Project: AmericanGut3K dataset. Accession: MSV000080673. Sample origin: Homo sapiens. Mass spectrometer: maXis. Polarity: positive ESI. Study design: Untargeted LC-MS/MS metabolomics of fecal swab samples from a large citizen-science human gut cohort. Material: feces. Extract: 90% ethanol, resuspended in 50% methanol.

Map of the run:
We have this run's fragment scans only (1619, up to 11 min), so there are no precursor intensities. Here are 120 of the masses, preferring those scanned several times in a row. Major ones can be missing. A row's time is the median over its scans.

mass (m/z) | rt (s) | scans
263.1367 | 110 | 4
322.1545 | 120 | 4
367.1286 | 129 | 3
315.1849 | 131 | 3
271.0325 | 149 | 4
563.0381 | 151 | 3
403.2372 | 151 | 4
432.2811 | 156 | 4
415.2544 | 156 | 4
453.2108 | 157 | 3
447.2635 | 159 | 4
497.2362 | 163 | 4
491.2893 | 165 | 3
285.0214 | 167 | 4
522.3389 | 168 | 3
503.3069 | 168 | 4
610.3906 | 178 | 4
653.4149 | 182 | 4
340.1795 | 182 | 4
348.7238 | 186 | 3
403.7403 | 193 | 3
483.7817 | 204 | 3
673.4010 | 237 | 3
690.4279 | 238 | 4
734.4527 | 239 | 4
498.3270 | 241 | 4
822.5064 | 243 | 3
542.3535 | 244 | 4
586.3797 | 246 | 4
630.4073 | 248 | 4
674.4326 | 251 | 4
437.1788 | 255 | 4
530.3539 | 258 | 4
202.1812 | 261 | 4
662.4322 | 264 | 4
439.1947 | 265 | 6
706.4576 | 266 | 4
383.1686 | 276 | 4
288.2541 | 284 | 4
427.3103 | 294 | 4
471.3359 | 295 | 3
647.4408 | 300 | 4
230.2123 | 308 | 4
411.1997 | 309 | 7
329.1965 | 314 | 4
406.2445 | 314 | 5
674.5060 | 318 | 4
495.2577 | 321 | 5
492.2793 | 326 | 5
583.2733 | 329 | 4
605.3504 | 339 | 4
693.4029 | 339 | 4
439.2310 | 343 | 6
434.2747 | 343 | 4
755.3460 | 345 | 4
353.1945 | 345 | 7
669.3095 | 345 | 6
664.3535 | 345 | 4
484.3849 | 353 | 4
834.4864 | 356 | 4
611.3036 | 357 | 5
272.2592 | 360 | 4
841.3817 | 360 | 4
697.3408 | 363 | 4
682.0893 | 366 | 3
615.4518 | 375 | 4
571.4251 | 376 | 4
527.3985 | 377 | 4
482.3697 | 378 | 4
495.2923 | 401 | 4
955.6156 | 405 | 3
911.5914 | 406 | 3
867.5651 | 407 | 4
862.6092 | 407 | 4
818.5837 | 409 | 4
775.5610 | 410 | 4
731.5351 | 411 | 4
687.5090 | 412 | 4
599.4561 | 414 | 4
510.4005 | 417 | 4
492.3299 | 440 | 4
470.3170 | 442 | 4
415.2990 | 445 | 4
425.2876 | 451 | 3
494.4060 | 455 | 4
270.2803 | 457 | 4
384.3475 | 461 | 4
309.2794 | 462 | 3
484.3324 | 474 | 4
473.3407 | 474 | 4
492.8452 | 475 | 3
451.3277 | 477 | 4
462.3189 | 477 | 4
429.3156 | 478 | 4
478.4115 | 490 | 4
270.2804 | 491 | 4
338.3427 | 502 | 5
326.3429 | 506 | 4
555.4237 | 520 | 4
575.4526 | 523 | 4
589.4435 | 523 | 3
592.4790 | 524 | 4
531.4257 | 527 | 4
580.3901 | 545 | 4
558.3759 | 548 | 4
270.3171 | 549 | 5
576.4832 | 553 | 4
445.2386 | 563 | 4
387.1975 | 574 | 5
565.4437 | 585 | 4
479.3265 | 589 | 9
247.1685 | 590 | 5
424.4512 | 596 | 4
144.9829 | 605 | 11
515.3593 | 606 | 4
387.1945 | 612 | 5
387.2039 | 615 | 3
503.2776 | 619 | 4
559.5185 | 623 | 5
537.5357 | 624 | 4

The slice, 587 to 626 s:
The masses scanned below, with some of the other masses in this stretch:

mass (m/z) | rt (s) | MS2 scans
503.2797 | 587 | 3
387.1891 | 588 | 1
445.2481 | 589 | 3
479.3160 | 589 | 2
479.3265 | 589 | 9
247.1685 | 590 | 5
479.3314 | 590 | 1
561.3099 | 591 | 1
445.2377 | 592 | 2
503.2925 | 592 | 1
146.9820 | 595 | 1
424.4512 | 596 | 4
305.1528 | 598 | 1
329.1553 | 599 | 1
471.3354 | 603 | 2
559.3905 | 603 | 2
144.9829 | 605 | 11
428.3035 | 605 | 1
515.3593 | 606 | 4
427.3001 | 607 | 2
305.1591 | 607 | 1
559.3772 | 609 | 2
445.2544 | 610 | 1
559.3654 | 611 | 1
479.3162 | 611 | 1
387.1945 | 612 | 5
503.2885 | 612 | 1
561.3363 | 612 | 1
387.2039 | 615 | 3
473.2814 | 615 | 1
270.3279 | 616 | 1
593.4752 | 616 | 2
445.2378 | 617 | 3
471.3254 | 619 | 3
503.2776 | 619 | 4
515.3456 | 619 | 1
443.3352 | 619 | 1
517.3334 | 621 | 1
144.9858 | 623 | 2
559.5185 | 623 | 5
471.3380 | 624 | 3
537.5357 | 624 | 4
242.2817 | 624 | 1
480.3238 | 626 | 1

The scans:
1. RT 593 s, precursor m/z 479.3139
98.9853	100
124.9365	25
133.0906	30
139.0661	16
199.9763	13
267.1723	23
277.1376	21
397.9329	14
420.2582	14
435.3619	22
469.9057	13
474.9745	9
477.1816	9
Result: Tentative composition C24H48O7P+. A better scan would help confirm this.

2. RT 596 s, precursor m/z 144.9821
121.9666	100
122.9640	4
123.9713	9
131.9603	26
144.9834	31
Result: Reads as inorganic or metal-containing ion.

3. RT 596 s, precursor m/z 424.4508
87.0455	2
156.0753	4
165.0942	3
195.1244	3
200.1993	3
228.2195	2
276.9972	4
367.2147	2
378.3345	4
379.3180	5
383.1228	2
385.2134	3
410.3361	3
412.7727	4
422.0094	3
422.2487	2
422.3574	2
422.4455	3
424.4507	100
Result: Tentative composition C28H58NO+. A better scan would help confirm this.

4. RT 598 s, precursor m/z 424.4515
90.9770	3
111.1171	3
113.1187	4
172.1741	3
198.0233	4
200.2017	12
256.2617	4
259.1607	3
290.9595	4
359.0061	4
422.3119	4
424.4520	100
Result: Tentative composition C28H58NO+.

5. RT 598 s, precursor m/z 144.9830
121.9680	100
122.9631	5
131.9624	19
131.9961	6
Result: Reads as inorganic or metal-containing ion.

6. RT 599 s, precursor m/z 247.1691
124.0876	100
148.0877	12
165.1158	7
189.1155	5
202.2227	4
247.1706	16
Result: Tentative composition C16H23O2+. A better scan would help confirm this.
Peak formulas, by exact mass: 148.0877: C10H12O+•; 247.1706: precursor

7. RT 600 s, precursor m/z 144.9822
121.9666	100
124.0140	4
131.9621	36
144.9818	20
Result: Tentative composition C2H7ClO3P+. A better scan would help confirm this. Some main peaks are unassigned, so the spectrum may be mixed.

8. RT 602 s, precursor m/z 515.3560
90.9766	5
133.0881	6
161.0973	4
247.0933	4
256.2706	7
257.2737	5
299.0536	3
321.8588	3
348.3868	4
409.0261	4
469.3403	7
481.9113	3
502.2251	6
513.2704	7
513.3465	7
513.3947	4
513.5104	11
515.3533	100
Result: Tentative composition C28H51O8+. A better scan would help confirm this.

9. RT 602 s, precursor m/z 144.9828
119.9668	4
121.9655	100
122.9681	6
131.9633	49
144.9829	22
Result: Tentative composition C5H2N2NaS+. A better scan would help confirm this. Some main peaks are unassigned, so the spectrum may be mixed.

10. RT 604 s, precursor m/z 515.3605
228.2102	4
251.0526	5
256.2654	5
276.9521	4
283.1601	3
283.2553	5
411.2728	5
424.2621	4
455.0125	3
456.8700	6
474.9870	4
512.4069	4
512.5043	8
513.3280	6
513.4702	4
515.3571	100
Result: Tentative composition C28H51O8+. A better scan would help confirm this.

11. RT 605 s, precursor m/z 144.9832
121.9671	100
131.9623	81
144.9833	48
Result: Tentative composition C5H2N2NaS+. A better scan would help confirm this. Some main peaks are unassigned, so the spectrum may be mixed.

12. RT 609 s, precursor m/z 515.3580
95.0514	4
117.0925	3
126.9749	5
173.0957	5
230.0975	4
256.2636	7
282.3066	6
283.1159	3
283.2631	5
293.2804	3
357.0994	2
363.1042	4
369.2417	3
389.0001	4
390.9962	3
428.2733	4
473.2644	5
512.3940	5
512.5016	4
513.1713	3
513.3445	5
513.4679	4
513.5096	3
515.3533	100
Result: Tentative composition C28H51O8+. A better scan would help confirm this.

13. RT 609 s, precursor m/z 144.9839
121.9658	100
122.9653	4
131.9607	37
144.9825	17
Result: Tentative composition C5H2N2NaS+. A better scan would help confirm this. Some main peaks are unassigned, so the spectrum may be mixed.

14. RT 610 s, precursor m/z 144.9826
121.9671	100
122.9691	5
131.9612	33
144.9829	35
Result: Reads as inorganic or metal-containing ion.

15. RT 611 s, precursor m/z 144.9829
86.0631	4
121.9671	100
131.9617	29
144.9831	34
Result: Likely chromium adduct ion: CrC2H7NO3+.

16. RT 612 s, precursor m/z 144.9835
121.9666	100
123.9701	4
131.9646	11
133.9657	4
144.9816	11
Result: Tentative composition C5H2N2NaS+. A better scan would help confirm this. Some main peaks are unassigned, so the spectrum may be mixed.

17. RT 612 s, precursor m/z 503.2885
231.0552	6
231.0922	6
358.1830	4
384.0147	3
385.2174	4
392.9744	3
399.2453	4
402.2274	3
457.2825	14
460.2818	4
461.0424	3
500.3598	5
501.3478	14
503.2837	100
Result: Losses from the precursor: HNCO to 460.2818, CH2O2 to 457.2825.

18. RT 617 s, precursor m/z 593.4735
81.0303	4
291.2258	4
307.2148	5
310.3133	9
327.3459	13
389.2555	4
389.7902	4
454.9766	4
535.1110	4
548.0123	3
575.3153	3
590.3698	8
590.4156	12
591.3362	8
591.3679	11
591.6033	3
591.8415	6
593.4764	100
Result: Tentative composition C36H65O6+. A better scan would help confirm this.

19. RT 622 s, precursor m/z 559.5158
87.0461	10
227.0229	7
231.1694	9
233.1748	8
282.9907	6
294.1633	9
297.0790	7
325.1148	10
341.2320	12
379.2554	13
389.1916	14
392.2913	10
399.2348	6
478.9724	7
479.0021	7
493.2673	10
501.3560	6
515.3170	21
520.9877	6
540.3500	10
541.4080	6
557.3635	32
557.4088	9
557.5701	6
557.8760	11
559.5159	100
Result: Tentative composition C34H68N2NaO2+. Another ion of the same compound would help confirm this.

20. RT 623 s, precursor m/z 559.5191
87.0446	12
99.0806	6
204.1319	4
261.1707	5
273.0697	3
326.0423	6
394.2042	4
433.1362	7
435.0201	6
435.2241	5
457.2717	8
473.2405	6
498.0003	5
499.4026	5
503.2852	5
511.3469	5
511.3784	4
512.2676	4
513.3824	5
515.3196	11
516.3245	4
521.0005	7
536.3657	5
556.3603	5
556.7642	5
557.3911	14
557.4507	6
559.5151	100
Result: Tentative composition C34H68N2NaO2+. Another ion of the same compound would help confirm this.

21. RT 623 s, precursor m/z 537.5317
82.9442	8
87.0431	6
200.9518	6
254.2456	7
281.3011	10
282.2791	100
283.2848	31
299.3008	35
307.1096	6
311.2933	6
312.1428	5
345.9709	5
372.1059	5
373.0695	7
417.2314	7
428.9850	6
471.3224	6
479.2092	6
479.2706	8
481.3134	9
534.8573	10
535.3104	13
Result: C34H69N2O2+; most likely C34H68N2O2 as [M+H]+. No structure assigned. A better scan would help confirm this.
Possible structures for C34H68N2O2 [M+H]+ (probability): N-[2-(hexadecanoylamino)ethyl]hexadecanamide, CCCCCCCCCCCCCCCC(=O)NCCNC(=O)CCCCCCCCCCCCCCC 45%; none of these 55%
Peak formulas, by exact mass: 87.0431: C4H7O2+; 282.2791: C18H36NO+; 311.2933: C20H39O2+

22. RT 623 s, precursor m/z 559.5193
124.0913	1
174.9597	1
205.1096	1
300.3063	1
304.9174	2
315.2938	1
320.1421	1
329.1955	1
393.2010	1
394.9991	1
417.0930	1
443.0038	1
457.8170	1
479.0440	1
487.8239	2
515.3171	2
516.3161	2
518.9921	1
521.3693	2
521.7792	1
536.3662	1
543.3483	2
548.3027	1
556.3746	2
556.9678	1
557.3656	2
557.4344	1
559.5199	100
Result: Appears at about the same time as scan 21, and the two masses fit one molecule, C34H68N2O2, as [M+H]+ there and [M+Na]+ here. The ion is then C34H68N2NaO2+.

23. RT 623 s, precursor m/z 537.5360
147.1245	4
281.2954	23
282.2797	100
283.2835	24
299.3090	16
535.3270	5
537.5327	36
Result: Tentatively N-[2-(hexadecanoylamino)ethyl]hexadecanamide, CCCCCCCCCCCCCCCC(=O)NCCNC(=O)CCCCCCCCCCCCCCC or a related isomer (C34H68N2O2, [M+H]+). A better scan would help confirm this.
Peak formulas, by exact mass: 281.2954: C18H37N2+; 282.2797: C18H36NO+; 537.5327: precursor

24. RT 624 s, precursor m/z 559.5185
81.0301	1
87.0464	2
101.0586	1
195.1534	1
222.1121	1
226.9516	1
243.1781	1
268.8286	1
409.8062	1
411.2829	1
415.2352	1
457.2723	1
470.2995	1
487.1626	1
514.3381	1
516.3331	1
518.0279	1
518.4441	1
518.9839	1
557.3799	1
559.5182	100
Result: Elutes with scan 23, and the two masses fit one molecule, C34H68N2O2, as [M+H]+ there and [M+Na]+ here. That would make the ion C34H68N2NaO2+.

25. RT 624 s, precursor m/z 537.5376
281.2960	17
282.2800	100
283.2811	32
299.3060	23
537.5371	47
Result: C34H69N2O2+; most likely C34H68N2O2 as [M+H]+. No structure assigned. A better scan would help confirm this.
Possible structures for C34H68N2O2 [M+H]+ (probability): N-[2-(hexadecanoylamino)ethyl]hexadecanamide, CCCCCCCCCCCCCCCC(=O)NCCNC(=O)CCCCCCCCCCCCCCC 16%; 2-hexyl-N-[2-(2-hexyldecanoylamino)ethyl]decanamide, CCCCCCCCC(CCCCCC)C(=O)NCCNC(=O)C(CCCCCC)CCCCCCCC 3%; none of these 81%
Peak formulas, by exact mass: 281.2960: C18H37N2+; 282.2800: C18H36NO+; 299.3060: C18H39N2O+; 537.5371: precursor

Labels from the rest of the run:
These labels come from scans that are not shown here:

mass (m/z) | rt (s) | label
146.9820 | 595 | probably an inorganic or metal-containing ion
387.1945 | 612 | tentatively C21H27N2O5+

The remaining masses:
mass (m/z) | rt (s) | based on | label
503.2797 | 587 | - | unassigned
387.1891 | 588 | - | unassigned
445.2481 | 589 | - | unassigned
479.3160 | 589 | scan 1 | tentatively C24H48O7P+
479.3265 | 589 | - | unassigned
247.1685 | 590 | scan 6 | tentatively C16H23O2+
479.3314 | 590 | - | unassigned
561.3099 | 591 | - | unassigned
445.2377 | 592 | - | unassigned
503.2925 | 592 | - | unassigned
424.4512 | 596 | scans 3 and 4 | tentatively C28H58NO+
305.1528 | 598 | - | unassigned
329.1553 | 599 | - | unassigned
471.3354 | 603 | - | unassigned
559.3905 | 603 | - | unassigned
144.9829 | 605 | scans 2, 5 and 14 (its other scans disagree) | probably an inorganic or metal-containing ion
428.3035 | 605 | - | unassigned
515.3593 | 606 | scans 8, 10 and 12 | tentatively C28H51O8+
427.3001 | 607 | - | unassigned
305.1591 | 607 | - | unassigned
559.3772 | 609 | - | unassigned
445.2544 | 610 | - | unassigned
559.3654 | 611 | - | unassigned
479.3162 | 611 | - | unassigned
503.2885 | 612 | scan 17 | unassigned
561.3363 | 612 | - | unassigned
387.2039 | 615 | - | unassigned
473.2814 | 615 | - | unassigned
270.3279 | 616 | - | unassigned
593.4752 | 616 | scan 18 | tentatively C36H65O6+
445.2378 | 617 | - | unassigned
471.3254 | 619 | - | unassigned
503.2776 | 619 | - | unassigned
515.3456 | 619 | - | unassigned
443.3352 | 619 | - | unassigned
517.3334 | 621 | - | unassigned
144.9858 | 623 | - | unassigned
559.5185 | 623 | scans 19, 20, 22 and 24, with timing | probably [M+Na]+ of the molecule that gives 537.5357 (tentatively N-[2-(hexadecanoylamino)ethyl]hexadecanamide or an isomer), usually a lab contaminant
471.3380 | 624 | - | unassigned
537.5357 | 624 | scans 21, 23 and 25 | tentatively N-[2-(hexadecanoylamino)ethyl]hexadecanamide or an isomer, C34H68N2O2 [M+H]+, usually a lab contaminant
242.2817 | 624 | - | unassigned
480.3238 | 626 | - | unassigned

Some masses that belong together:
- At 624 s, 2 masses probably come from one molecule, tentatively N-[2-(hexadecanoylamino)ethyl]hexadecanamide or an isomer (C34H68N2O2), usually a lab contaminant: 537.5357 [M+H]+ and 559.5185 [M+Na]+.